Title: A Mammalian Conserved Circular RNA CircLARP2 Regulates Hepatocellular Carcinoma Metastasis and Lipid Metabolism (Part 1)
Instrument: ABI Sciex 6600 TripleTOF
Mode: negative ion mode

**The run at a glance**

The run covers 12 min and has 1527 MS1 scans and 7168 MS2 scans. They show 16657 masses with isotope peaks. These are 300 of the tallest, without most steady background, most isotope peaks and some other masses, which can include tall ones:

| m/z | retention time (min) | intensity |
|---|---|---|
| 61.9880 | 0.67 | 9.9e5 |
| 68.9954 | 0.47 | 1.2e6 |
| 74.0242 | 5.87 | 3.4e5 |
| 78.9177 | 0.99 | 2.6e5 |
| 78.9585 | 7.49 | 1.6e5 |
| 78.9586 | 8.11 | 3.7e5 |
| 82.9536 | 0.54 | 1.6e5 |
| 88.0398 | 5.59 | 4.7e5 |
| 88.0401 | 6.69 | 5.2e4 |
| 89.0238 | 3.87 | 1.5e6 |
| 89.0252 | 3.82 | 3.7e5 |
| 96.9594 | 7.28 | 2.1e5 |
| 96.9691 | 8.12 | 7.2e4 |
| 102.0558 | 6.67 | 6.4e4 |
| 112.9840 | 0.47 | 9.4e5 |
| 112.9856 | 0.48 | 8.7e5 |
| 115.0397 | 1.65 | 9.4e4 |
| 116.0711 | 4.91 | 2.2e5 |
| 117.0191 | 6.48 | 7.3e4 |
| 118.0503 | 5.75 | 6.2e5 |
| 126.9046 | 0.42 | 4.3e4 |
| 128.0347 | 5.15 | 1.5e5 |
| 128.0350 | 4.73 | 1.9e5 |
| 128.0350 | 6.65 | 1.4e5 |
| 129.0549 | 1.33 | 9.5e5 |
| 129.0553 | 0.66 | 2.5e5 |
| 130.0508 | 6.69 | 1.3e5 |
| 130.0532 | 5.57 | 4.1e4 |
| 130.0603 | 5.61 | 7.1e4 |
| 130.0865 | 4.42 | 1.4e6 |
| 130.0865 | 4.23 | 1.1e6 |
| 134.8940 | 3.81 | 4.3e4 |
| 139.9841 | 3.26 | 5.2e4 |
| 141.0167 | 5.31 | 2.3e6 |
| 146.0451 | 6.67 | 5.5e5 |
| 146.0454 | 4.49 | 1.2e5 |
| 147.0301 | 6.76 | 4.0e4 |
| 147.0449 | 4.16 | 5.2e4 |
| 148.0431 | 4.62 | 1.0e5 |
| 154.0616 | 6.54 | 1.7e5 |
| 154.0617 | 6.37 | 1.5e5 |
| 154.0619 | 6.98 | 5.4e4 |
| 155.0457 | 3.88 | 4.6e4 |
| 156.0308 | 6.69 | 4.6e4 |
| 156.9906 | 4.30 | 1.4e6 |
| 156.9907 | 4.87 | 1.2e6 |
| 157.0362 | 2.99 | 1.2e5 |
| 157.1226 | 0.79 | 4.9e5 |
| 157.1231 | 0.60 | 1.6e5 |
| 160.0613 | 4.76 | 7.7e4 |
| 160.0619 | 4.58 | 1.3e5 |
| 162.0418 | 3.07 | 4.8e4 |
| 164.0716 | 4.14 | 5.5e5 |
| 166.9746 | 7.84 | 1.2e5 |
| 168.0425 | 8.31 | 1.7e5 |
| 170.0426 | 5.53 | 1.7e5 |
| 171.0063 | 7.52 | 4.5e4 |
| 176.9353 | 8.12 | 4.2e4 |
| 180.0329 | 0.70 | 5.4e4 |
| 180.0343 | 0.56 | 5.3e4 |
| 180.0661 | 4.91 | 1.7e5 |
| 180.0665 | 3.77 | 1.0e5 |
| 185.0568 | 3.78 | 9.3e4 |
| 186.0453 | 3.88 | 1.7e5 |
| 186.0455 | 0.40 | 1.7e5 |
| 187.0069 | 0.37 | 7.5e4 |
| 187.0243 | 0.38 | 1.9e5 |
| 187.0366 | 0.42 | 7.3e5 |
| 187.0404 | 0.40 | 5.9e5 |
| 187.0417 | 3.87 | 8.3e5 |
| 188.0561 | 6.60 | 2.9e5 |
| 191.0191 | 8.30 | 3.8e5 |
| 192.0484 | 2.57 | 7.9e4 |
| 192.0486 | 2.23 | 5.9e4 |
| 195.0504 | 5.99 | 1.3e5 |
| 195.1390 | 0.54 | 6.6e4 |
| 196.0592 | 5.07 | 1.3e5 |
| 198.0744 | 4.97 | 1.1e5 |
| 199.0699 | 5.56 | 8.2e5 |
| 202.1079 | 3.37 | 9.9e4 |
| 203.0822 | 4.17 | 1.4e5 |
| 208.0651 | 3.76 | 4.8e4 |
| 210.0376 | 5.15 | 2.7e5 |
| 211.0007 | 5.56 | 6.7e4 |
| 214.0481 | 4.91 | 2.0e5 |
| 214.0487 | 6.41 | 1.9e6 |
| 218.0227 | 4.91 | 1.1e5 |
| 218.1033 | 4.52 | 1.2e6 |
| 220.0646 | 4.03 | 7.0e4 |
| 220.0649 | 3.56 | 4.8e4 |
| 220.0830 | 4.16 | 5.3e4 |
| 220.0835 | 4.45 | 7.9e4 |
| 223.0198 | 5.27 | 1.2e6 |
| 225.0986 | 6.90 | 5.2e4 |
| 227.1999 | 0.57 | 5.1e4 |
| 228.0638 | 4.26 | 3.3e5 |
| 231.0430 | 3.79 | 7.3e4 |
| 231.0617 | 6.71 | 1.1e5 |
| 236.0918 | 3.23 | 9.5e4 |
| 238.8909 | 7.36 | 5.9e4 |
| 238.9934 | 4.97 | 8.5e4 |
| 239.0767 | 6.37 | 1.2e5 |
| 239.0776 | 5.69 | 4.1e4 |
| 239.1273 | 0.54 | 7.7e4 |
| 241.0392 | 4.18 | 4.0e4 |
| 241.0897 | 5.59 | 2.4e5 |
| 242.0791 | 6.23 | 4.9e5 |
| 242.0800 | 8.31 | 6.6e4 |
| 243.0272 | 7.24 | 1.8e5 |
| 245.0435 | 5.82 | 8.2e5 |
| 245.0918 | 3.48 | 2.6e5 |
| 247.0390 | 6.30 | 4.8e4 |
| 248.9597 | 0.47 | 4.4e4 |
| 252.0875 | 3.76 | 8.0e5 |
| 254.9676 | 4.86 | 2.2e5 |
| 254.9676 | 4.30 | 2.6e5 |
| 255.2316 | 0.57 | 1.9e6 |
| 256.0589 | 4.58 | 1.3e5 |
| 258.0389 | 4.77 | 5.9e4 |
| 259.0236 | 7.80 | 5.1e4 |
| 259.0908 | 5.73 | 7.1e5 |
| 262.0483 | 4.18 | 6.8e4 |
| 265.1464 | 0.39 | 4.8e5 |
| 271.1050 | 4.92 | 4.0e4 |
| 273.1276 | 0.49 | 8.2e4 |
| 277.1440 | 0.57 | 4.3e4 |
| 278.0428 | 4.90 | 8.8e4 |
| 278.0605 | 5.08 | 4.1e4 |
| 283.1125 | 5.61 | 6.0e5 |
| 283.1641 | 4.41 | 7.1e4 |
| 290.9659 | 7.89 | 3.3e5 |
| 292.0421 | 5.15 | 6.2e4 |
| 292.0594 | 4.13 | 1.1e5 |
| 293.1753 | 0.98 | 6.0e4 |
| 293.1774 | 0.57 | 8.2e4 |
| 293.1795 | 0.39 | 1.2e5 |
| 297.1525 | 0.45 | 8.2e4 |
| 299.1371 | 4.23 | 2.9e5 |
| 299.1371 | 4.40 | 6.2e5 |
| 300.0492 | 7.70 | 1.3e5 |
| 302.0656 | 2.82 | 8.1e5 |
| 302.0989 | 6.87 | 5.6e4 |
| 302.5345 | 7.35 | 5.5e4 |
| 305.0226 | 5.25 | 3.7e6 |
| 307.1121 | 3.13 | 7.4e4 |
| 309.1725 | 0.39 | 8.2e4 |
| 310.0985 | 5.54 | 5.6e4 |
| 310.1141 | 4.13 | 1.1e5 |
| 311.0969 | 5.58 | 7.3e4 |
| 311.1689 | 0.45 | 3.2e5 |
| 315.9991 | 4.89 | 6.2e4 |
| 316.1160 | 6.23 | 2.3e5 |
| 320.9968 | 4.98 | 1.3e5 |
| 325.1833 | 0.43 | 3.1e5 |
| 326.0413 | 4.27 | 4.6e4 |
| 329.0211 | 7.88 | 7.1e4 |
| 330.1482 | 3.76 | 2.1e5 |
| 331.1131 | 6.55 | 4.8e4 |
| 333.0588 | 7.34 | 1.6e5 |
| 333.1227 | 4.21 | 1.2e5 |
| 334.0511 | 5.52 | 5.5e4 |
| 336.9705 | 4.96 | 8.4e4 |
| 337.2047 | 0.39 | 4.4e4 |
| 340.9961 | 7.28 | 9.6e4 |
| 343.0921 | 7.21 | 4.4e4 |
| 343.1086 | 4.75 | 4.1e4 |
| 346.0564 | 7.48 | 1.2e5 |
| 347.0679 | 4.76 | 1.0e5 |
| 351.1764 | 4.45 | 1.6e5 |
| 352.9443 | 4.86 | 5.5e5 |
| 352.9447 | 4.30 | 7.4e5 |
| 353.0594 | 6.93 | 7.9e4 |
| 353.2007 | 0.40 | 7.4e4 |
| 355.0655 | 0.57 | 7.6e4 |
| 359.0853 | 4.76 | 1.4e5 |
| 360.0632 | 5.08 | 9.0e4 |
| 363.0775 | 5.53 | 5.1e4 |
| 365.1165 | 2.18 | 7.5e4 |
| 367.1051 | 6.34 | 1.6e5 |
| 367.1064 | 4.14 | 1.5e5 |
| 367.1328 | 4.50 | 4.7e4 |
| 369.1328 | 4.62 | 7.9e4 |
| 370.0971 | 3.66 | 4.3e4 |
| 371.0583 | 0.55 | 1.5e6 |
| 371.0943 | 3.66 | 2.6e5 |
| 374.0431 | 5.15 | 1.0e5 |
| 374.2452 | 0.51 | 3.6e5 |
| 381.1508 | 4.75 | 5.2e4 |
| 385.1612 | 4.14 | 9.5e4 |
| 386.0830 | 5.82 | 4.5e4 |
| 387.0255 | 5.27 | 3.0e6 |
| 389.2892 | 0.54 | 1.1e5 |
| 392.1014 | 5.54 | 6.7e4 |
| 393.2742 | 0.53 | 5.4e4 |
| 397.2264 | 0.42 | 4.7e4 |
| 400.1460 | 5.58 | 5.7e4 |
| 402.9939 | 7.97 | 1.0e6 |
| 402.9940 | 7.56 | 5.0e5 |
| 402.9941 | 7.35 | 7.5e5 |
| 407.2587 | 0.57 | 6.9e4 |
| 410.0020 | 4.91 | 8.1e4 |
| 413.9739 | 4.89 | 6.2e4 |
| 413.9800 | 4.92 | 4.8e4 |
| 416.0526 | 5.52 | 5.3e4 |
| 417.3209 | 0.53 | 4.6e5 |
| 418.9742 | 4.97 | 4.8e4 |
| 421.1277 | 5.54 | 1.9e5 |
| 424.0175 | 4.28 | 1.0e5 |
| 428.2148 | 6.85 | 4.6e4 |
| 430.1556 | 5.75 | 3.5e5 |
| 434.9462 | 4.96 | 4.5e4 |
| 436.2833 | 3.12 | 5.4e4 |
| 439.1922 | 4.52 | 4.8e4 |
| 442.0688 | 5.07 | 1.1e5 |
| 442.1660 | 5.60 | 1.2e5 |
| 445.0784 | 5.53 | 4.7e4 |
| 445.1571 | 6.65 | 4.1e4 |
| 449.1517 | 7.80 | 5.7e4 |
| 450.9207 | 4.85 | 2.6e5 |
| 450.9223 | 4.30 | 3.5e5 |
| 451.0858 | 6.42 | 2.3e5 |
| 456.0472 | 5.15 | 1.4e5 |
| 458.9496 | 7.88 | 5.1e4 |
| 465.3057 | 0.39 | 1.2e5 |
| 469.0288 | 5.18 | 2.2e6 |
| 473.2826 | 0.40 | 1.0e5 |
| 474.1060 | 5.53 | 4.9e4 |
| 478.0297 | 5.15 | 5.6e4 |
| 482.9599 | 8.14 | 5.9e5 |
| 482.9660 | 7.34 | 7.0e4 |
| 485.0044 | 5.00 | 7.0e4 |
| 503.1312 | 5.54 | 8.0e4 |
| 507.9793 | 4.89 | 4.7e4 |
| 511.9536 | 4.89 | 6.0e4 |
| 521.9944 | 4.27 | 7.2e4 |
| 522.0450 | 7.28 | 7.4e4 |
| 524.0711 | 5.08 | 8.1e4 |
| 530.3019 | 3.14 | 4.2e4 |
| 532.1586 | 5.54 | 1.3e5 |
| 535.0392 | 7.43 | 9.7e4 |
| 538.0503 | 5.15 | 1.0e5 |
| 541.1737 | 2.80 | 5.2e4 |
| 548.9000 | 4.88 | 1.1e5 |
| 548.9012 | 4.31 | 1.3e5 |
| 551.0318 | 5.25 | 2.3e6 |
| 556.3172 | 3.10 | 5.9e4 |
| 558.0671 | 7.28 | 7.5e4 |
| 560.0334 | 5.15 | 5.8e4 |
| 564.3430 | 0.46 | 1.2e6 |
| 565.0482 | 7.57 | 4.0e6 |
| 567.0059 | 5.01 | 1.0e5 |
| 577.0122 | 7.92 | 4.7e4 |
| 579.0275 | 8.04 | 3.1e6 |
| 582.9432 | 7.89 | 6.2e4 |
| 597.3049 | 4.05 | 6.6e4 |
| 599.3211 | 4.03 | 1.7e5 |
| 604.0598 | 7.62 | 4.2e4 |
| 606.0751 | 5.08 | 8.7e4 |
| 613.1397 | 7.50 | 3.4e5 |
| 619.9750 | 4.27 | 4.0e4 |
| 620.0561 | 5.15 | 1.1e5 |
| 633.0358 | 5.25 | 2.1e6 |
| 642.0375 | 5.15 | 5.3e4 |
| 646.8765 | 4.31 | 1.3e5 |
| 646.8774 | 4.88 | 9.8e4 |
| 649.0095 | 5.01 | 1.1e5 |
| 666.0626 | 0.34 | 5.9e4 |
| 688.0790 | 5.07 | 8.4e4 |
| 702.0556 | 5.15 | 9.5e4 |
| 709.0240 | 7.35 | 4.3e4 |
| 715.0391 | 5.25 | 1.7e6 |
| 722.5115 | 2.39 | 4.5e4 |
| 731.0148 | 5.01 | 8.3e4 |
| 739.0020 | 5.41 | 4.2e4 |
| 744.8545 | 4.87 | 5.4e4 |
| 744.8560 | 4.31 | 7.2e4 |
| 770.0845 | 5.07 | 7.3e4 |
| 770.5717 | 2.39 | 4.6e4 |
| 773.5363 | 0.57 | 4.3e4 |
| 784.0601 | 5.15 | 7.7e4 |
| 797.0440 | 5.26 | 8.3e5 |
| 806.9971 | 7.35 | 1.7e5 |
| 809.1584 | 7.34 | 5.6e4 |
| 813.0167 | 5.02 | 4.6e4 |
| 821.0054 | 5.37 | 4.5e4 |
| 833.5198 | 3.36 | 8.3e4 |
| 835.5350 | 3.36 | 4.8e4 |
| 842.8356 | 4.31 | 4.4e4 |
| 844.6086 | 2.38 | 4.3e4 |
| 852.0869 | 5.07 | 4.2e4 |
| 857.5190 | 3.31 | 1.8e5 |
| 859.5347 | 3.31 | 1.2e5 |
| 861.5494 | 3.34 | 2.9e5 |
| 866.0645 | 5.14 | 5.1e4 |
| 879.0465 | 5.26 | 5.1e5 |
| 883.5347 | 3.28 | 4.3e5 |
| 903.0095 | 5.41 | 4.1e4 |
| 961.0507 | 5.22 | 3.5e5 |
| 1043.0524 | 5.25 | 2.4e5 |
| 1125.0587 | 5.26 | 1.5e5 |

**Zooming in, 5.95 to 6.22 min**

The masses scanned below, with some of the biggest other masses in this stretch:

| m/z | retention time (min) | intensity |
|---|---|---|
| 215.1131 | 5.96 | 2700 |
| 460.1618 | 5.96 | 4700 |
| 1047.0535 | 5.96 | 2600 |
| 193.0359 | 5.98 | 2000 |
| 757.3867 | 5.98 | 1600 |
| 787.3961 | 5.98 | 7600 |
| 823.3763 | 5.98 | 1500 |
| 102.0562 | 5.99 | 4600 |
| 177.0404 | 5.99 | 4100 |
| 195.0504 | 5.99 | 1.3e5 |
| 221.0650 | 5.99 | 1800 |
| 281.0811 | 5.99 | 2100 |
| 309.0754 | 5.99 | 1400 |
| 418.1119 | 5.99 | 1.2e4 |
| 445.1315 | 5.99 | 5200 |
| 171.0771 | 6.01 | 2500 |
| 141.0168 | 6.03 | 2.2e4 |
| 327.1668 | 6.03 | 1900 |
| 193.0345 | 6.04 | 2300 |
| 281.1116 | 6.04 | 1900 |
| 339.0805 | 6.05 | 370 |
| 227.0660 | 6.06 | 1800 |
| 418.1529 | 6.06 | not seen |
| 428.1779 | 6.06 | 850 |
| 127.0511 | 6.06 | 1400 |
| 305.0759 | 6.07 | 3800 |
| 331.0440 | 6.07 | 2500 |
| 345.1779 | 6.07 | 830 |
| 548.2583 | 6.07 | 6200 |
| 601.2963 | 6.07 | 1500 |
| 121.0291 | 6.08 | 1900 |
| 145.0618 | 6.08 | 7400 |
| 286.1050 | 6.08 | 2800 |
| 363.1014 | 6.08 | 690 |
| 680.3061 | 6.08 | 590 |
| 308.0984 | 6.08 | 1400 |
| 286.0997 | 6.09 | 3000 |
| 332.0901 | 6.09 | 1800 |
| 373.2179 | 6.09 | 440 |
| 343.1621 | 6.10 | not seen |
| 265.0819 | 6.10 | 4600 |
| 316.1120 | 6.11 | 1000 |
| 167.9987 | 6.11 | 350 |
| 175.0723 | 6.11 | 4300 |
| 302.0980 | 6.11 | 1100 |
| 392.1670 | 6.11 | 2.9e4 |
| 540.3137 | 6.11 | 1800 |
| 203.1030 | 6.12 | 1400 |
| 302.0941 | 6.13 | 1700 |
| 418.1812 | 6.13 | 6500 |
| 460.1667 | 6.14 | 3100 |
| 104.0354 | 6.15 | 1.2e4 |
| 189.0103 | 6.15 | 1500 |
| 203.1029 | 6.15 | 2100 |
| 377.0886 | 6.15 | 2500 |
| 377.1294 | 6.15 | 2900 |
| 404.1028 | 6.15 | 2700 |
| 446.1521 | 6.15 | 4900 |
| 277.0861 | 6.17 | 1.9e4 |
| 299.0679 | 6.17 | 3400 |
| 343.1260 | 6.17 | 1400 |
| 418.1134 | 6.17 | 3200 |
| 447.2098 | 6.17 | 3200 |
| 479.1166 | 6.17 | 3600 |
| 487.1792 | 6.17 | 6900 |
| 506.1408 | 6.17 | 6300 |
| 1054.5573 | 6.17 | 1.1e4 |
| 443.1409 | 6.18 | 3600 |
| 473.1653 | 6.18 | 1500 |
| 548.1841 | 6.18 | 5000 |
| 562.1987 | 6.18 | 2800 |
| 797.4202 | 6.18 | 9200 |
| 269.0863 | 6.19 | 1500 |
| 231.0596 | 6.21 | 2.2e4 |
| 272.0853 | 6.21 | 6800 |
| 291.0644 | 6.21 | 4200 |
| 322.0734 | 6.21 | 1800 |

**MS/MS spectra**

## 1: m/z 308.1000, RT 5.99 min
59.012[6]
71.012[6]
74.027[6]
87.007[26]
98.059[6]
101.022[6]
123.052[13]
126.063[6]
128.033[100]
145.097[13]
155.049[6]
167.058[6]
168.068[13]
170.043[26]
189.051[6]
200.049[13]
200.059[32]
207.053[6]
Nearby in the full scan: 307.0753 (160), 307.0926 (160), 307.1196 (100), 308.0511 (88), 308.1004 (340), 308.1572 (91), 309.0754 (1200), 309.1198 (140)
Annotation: Composition C11H18NO9-; not identified further. A better scan would help confirm this.

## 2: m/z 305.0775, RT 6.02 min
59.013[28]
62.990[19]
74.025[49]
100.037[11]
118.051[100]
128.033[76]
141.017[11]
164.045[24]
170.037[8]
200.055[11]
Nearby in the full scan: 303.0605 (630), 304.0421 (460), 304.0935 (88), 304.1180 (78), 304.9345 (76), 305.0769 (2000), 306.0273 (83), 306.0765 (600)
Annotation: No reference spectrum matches. Formula: undetermined. Small ions: 118.051 C4H8NO3-, 74.025 C2H4NO2-, 59.013 C2H3O2-.

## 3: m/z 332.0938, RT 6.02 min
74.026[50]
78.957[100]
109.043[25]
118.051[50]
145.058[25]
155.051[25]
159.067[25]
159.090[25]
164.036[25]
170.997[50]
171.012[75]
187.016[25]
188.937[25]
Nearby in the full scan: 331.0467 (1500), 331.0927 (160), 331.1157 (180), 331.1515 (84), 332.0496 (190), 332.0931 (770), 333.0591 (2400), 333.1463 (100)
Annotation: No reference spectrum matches. Formula: undetermined. Small ions: 118.051 C4H8NO3-, 74.026 C2H4NO2-.

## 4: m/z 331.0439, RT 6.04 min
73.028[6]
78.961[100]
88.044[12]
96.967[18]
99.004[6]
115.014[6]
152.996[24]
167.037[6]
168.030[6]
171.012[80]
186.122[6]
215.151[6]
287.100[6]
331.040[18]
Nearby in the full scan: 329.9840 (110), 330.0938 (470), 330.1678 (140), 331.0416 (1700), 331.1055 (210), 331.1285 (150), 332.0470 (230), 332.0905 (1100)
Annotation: Best ion formula, uncertain: C9H16O11P-. A better scan would help confirm this. Much of the strong signal is not assigned to this ion.

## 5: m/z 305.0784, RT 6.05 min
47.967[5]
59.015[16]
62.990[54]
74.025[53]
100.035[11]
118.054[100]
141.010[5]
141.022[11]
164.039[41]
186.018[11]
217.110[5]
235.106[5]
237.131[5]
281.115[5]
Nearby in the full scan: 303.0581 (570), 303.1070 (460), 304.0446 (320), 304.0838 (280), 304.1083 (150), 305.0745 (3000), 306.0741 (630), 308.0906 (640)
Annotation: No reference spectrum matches. Formula: undetermined. Small ions: 74.025 C2H4NO2-, 59.015 C2H3O2-.

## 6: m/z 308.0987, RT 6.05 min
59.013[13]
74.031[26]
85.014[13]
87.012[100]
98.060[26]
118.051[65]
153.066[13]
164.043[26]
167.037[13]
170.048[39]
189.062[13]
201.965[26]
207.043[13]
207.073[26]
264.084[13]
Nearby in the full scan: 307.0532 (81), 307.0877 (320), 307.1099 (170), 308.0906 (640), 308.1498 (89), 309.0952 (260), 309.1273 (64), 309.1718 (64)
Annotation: [M-H]- of C11H19NO9; a weak lead is N-acetylneuraminate, CC(=O)NC1C(O)CC(O)(C(=O)O)OC1C(O)C(O)CO or something close to it. Confidence 0.60.
Peak assignments: 118.051 = C4H8NO3- (C7H10O6 lost) | 98.060 = C5H8NO- | 59.013 = C2H3O2-
Ranked candidates for C11H19NO9 [M-H]-: N-acetylneuraminate, CC(=O)NC1C(O)CC(O)(C(=O)O)OC1C(O)C(O)CO 0.39 | Aceneuramic acid, CC(=O)NC(C(O)CC(=O)C(=O)O)C(O)C(O)C(O)CO 0.11 | CC(=O)NC(C(O)C(O)CO)C1OC(O)(C(=O)O)CC1O 0.06 | other 0.44

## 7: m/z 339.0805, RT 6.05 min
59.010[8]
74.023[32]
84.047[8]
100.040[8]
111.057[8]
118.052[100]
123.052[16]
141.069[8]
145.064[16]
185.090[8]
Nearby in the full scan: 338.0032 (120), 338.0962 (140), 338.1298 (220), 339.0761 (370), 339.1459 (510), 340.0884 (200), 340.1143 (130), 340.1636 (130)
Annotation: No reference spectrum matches. Formula: undetermined. Small ions: 111.057 C5H7N2O-, 100.040 C4H6NO2-, 74.023 C2H4NO2-.

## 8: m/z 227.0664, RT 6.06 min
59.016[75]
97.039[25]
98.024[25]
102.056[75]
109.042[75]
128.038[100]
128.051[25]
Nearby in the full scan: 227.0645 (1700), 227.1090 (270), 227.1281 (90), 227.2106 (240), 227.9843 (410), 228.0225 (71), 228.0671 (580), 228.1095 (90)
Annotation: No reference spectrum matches. Formula: undetermined. Neutral losses: C5H7NO3 to 98.024. Small ions: 128.051 C9H6N-, 102.056 C4H8NO2-.

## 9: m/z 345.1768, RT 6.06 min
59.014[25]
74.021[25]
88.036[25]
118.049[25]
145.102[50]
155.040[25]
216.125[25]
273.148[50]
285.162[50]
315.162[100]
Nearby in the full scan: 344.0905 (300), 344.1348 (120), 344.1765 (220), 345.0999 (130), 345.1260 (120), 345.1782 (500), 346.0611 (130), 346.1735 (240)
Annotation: Best ion formula, uncertain: C14H25N4O6-. This ion alone may not settle the call. The spectrum may be mixed.

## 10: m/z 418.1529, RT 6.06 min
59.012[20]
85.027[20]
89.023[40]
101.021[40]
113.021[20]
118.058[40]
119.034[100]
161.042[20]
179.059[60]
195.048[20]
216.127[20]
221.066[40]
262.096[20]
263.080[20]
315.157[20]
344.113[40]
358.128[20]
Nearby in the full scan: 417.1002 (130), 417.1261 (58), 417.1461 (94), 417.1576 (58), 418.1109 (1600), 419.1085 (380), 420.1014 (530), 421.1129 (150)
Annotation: Best ion formula, uncertain: C21H24NO8-. Confidence 0.59.
Peak assignments: 358.128 = C19H20NO6- (C2H4O2 lost) | 344.113 = C18H18NO6- (C3H6O2 lost) | 315.157 = C19H23O4- (C2HNO4 lost) | 221.066 = C8H13O7- (C13H11NO lost) | 119.034 = C4H7O4-
Ranked candidates for C20H23NO6 [M+HCOO]-: OCC1OC(ON=CC(c2ccccc2)c2ccccc2)C(O)C(O)C1O 0.34 | other 0.66

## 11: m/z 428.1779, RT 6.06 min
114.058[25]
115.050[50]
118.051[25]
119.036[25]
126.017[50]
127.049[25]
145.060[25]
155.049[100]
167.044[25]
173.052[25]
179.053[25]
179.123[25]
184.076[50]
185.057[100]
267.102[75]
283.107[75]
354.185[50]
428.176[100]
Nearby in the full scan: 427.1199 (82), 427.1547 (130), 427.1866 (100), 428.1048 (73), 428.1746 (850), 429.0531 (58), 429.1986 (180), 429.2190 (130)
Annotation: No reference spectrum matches. Formula: undetermined. Small ions: 118.051 C4H8NO3-, 115.050 C4H7N2O2-.

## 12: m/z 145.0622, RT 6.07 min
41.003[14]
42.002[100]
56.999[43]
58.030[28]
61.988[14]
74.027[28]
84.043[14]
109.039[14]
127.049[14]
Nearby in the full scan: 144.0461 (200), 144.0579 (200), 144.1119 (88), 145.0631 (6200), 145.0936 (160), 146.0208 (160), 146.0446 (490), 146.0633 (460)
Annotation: Composition C5H9N2O3-; not identified further. A better scan would help confirm this. Much of the strong signal is not assigned to this ion.

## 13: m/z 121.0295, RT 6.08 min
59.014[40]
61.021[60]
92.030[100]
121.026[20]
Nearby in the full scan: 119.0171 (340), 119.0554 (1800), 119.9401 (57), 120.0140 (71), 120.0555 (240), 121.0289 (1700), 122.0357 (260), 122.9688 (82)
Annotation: Best ion formula, uncertain: C7H5O2-. A better scan would help confirm this. Much of the strong signal is not assigned to this ion.

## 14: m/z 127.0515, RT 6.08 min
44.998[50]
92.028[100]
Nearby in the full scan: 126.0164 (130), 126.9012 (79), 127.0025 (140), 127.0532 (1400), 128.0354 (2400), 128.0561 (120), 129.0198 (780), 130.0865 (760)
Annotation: Composition C5H7N2O2-; not identified further. A better scan would help confirm this. Much of the strong signal is not assigned to this ion.

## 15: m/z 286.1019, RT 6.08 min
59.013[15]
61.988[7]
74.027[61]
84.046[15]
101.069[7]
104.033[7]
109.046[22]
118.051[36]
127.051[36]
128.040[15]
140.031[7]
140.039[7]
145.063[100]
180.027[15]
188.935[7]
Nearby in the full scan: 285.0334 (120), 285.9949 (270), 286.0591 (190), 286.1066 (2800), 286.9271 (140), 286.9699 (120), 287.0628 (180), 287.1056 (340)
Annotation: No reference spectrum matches. Formula: undetermined. Small ions: 118.051 C4H8NO3-, 84.046 C4H6NO-, 59.013 C2H3O2-.

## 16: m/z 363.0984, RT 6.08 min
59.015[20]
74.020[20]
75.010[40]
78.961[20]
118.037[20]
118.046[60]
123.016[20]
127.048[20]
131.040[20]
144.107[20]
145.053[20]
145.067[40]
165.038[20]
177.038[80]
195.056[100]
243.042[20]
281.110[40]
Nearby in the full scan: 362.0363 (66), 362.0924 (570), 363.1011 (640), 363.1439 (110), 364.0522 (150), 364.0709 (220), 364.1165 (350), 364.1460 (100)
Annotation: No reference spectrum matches. Formula: undetermined. Small ions: 75.010 C2H3O3-, 59.015 C2H3O2-.

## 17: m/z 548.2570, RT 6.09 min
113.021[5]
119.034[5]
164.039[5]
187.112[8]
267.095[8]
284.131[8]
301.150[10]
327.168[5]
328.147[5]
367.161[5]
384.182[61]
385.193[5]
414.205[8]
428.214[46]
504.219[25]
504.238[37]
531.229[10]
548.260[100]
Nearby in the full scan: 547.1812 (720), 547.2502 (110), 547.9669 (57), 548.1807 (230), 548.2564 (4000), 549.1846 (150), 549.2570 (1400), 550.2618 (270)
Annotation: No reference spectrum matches. Formula candidates: C31H38N3O4S-, score 0.09. Neutral losses: NH3 to 531.229.

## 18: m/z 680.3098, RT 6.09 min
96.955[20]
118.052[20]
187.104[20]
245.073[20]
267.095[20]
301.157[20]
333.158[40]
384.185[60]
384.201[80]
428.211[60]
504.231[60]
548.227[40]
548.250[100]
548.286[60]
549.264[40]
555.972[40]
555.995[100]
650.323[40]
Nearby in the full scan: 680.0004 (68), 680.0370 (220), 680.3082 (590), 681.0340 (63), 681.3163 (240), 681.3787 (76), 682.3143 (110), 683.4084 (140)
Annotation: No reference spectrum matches. Formula candidates: C34H50NO11S-, score 0.11. The spectrum may be mixed.

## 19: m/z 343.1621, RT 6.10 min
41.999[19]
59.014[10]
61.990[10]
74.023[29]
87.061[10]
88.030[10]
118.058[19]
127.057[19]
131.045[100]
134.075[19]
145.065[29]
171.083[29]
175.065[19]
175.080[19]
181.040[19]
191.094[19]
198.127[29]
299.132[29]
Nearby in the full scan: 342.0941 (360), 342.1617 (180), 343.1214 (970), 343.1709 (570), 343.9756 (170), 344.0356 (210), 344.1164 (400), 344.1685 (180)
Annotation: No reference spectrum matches. Formula: undetermined. Small ions: 74.023 C2H4NO2-, 59.014 C2H3O2-.

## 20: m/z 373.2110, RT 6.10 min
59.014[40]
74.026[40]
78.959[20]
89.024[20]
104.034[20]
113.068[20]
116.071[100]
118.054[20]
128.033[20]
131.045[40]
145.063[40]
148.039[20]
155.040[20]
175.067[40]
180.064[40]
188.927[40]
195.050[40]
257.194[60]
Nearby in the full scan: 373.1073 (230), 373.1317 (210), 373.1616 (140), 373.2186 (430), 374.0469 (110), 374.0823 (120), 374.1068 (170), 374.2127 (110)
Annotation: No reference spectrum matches. Formula: undetermined. Small ions: 116.071 C5H10NO2-, 104.034 C3H6NO3-, 89.024 C3H5O3-, 74.026 C2H4NO2-, 59.014 C2H3O2-.

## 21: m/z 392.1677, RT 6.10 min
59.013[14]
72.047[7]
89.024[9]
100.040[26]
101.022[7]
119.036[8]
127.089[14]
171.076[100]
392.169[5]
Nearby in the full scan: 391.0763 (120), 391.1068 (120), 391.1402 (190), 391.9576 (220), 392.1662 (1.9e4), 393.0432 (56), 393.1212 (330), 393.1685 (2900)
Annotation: C15H26N3O9-; most likely C15H27N3O9 as [M-H]-. No structure assigned. Confidence 0.99. Likely class: Organooxygen compounds.
Peak assignments: 392.169 = C15H26N3O9- precursor | 171.076 = C7H11N2O3- | 127.089 = C6H11N2O- | 119.036 = C4H7O4- | 100.040 = C4H6NO2- | 89.024 = C3H5O3- | 72.047 = C3H6NO- | 59.013 = C2H3O2-
Ranked candidates for C15H27N3O9 [M-H]-: CC(=O)NC1C(OC(C)C(N)C(=O)NC(C)C(=O)O)OC(CO)C(O)C1O (in silico) 0.09 | CC(=O)NC1C(OC(C)C(NC(=O)C(C)N)C(=O)O)OC(CO)C(O)C1O (in silico) 0.05 | other 0.86

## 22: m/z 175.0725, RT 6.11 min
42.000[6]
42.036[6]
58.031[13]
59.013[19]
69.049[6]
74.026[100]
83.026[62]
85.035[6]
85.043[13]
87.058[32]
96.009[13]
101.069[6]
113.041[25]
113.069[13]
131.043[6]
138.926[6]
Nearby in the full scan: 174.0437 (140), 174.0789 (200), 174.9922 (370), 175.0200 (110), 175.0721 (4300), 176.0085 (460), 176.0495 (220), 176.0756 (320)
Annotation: C6H11N2O4-; most likely C6H12N2O4 as [M-H]-. No structure assigned. A better scan would help confirm this. Confidence 0.92.
Peak assignments: 96.009 = C4H2NO2- | 83.026 = C3H3N2O- (C3H8O3 lost) | 74.026 = C2H4NO2- (C4H7NO2 lost) | 59.013 = C2H3O2- (C4H8N2O2 lost) | 42.000 = CNO- (C5H11NO3 lost)
Ranked candidates for C6H12N2O4 [M-H]-: Glycyl-dl-threonine, CC(O)C(NC(=O)CN)C(=O)O 0.31 | H-Thr-Gly-OH, CC(O)C(N)C(=O)NCC(=O)O 0.05 | other 0.64

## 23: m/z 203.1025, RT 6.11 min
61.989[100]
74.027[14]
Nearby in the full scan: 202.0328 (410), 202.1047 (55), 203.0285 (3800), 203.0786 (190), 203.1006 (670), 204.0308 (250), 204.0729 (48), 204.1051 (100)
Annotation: Composition C8H15N2O4-; not identified further. Confidence 0.97. Likely class: Carboxylic acids and derivatives.

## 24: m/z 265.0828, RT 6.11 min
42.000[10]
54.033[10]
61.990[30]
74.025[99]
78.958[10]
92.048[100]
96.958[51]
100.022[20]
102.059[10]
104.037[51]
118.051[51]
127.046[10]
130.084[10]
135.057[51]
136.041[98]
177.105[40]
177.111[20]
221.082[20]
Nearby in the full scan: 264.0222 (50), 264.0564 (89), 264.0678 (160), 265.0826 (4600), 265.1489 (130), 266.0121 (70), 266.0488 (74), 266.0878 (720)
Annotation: Best ion formula, uncertain: C12H13N2O5-. Confidence 0.76. Likely class: Carboxylic acids and derivatives.
Peak assignments: 136.041 = C7H6NO2- (C5H7NO3 lost) | 135.057 = C7H7N2O- (C5H6O4 lost) | 118.051 = C4H8NO3- (C8H5NO2 lost) | 74.025 = C2H4NO2- (C10H9NO3 lost) | 42.000 = CNO-

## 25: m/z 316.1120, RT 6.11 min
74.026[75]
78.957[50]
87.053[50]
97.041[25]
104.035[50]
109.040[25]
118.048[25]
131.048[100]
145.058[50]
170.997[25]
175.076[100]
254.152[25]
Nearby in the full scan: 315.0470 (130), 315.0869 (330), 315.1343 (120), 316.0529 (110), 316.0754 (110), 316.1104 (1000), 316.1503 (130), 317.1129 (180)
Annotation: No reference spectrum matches. Formula: undetermined. Small ions: 104.035 C3H6NO3-, 97.041 C4H5N2O-, 74.026 C2H4NO2-.

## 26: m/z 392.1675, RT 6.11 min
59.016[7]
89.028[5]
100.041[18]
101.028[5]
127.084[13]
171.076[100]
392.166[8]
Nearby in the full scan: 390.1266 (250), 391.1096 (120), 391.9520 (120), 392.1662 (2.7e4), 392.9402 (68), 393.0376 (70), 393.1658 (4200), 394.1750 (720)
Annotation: C15H26N3O9-; most likely C15H27N3O9 as [M-H]-. No structure assigned. Confidence 0.99. Likely class: Organooxygen compounds.
Peak assignments: 392.166 = C15H26N3O9- precursor | 171.076 = C7H11N2O3- | 100.041 = C4H6NO2-
Ranked candidates for C15H27N3O9 [M-H]-: CC(=O)NC1C(OC(C)C(N)C(=O)NC(C)C(=O)O)OC(CO)C(O)C1O (in silico) 0.09 | CC(=O)NC1C(OC(C)C(NC(=O)C(C)N)C(=O)O)OC(CO)C(O)C1O (in silico) 0.05 | other 0.86

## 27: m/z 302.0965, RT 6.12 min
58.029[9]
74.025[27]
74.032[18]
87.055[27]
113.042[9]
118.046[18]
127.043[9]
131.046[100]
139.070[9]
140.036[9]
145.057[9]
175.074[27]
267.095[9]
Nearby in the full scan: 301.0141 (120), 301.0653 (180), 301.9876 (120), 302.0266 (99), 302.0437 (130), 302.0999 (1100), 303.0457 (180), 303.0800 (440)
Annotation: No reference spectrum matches. Formula: undetermined. Small ions: 87.055 C3H7N2O-, 74.025 C2H4NO2-, 58.029 C2H4NO-.

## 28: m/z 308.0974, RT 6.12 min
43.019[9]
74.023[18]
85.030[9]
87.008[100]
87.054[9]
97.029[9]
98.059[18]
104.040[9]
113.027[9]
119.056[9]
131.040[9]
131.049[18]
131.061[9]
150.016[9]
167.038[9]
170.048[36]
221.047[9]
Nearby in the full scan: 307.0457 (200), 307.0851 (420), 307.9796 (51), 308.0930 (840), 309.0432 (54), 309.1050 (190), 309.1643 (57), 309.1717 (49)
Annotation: [M-H]- of C11H19NO9; a weak lead is N-acetylneuraminate, CC(=O)NC1C(O)CC(O)(C(=O)O)OC1C(O)C(O)CO or something close to it. Confidence 0.60.
Peak assignments: 131.049 = C9H7O- | 97.029 = C5H5O2- | 87.008 = C3H3O3- | 85.030 = C4H5O2- | 74.023 = C2H4NO2- | 43.019 = C2H3O-
Ranked candidates for C11H19NO9 [M-H]-: N-acetylneuraminate, CC(=O)NC1C(O)CC(O)(C(=O)O)OC1C(O)C(O)CO 0.39 | Aceneuramic acid, CC(=O)NC(C(O)CC(=O)C(=O)O)C(O)C(O)C(O)CO 0.11 | CC(=O)NC(C(O)C(O)CO)C1OC(O)(C(=O)O)CC1O 0.04 | other 0.46

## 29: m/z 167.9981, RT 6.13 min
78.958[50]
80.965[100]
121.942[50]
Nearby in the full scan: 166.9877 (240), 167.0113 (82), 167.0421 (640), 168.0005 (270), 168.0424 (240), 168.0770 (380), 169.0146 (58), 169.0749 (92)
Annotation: C3H6NO5S-; most likely C3H7NO5S as [M-H]-. No structure assigned. Confidence 0.87. The spectrum may be mixed.
Peak assignments: 80.965 = HO3S- (C3H5NO2 lost)
Ranked candidates for C3H7NO5S [M-H]-: cysteic acid, NC(CS(=O)(=O)O)C(=O)O 0.36 | other 0.64

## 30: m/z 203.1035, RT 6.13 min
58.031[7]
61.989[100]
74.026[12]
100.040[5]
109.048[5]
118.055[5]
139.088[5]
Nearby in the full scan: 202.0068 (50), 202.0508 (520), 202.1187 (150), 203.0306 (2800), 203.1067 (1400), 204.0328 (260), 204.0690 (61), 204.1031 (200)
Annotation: Composition C8H15N2O4-; not identified further. Confidence 0.97. Likely class: Carboxylic acids and derivatives.
Peak assignments: 139.088 = C7H11N2O- (CH2O2 + H2O lost) | 100.040 = C4H6NO2- (C4H9NO2 lost) | 74.026 = C2H4NO2- (C6H11NO2 lost)

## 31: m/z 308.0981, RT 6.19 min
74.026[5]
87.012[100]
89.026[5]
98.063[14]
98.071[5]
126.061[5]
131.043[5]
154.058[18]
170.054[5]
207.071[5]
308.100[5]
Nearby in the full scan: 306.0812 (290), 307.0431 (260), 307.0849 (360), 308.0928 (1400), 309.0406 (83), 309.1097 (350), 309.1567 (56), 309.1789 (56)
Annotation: [M-H]- of C11H19NO9; a weak lead is N-acetylneuraminate, CC(=O)NC1C(O)CC(O)(C(=O)O)OC1C(O)C(O)CO or something close to it. Confidence 0.52. Likely class: Organooxygen compounds.
Peak assignments: 308.100 = C11H18NO9- precursor | 74.026 = C2H4NO2-
Ranked candidates for C11H19NO9 [M-H]-: N-acetylneuraminate, CC(=O)NC1C(O)CC(O)(C(=O)O)OC1C(O)C(O)CO 0.46 | Aceneuramic acid, CC(=O)NC(C(O)CC(=O)C(=O)O)C(O)C(O)C(O)CO 0.23 | CC(=O)NC(C(O)C(O)CO)C1OC(O)(C(=O)O)CC1O 0.05 | CN(C=O)C1C(O)CC(O)(C(=O)O)OC1C(O)C(O)CO 0.03 | other 0.23

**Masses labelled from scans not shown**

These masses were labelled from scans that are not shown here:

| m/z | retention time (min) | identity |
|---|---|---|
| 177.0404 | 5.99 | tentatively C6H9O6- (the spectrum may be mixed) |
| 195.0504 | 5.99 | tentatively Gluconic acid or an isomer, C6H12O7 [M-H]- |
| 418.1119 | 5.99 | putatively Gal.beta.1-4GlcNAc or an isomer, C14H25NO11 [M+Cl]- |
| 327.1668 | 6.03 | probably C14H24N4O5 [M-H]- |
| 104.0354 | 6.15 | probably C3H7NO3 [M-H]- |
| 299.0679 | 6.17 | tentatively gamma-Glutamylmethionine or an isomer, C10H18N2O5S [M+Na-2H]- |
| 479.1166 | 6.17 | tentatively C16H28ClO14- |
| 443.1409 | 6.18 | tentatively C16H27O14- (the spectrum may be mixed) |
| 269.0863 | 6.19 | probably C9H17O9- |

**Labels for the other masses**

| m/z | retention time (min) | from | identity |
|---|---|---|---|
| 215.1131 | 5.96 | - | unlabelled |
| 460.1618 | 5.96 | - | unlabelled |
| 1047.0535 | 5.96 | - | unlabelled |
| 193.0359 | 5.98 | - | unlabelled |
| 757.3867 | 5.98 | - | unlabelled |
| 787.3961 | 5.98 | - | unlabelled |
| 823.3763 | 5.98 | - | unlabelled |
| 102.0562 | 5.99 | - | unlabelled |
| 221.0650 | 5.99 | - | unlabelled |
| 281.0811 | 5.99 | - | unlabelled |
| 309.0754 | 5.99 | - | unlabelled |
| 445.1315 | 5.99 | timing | probably [M+NO3]- of the molecule that gives 418.1119 (putatively Gal.beta.1-4GlcNAc or an isomer) |
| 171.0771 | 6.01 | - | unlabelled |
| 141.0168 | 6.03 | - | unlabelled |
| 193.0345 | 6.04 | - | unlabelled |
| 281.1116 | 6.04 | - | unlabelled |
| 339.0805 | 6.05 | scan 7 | unlabelled |
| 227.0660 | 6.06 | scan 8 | unlabelled |
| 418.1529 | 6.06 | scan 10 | tentatively C21H24NO8- (not in the survey scan, so doubtful) |
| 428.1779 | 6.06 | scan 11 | unlabelled |
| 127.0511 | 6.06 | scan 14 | probably C5H7N2O2- (the spectrum may be mixed) |
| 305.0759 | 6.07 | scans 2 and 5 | unlabelled |
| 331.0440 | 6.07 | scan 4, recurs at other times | tentatively C9H16O11P- (the spectrum may be mixed) (perhaps background, or a peak's tail) |
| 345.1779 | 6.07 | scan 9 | tentatively C14H25N4O6- (the spectrum may be mixed) |
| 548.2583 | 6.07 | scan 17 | unlabelled |
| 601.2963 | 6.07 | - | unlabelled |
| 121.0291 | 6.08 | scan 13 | tentatively C7H5O2- (the spectrum may be mixed) |
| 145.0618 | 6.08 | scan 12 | probably C5H9N2O3- (the spectrum may be mixed) |
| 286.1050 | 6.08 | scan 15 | unlabelled |
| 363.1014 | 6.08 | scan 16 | unlabelled |
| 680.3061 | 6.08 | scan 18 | unlabelled |
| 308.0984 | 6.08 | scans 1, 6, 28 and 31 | tentatively N-acetylneuraminate or an isomer, C11H19NO9 [M-H]- |
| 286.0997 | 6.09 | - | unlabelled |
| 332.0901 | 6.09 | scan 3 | unlabelled |
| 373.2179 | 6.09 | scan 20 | unlabelled |
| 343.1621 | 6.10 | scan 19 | unlabelled |
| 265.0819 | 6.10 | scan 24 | tentatively C12H13N2O5- |
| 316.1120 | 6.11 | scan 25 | unlabelled |
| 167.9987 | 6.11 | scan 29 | probably C3H7NO5S [M-H]- (the spectrum may be mixed) |
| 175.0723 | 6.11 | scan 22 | probably C6H12N2O4 [M-H]- |
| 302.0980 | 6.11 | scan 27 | unlabelled |
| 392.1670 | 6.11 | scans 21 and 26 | probably C15H27N3O9 [M-H]- |
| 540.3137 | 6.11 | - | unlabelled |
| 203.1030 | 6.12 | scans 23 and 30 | C8H15N2O4- |
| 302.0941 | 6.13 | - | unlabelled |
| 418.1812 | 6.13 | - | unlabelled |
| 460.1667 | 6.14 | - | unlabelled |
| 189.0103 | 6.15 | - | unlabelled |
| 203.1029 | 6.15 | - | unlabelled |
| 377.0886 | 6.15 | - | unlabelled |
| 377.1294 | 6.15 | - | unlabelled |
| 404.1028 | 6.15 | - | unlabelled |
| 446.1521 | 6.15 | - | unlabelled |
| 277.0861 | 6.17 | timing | probably [M-H]- of the molecule that gives 299.0679 (tentatively gamma-Glutamylmethionine or an isomer) |
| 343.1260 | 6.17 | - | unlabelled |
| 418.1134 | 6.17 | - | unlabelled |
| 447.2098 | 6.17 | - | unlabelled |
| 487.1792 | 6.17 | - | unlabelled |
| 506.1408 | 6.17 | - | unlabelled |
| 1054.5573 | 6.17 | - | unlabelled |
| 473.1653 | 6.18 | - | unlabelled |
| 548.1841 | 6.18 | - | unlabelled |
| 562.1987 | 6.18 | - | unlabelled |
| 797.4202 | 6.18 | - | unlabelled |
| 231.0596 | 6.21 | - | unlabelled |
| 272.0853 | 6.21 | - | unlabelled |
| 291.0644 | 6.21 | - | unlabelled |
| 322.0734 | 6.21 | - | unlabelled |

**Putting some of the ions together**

- At 5.99 min, 2 masses probably come from one molecule, putatively Gal.beta.1-4GlcNAc or an isomer (C14H25NO11): 418.1119 [M+Cl]- and 445.1315 [M+NO3]-.
- At 6.17 min, 2 masses probably come from one molecule, tentatively gamma-Glutamylmethionine or an isomer (C10H18N2O5S): 299.0679 [M+Na-2H]- and 277.0861 [M-H]-.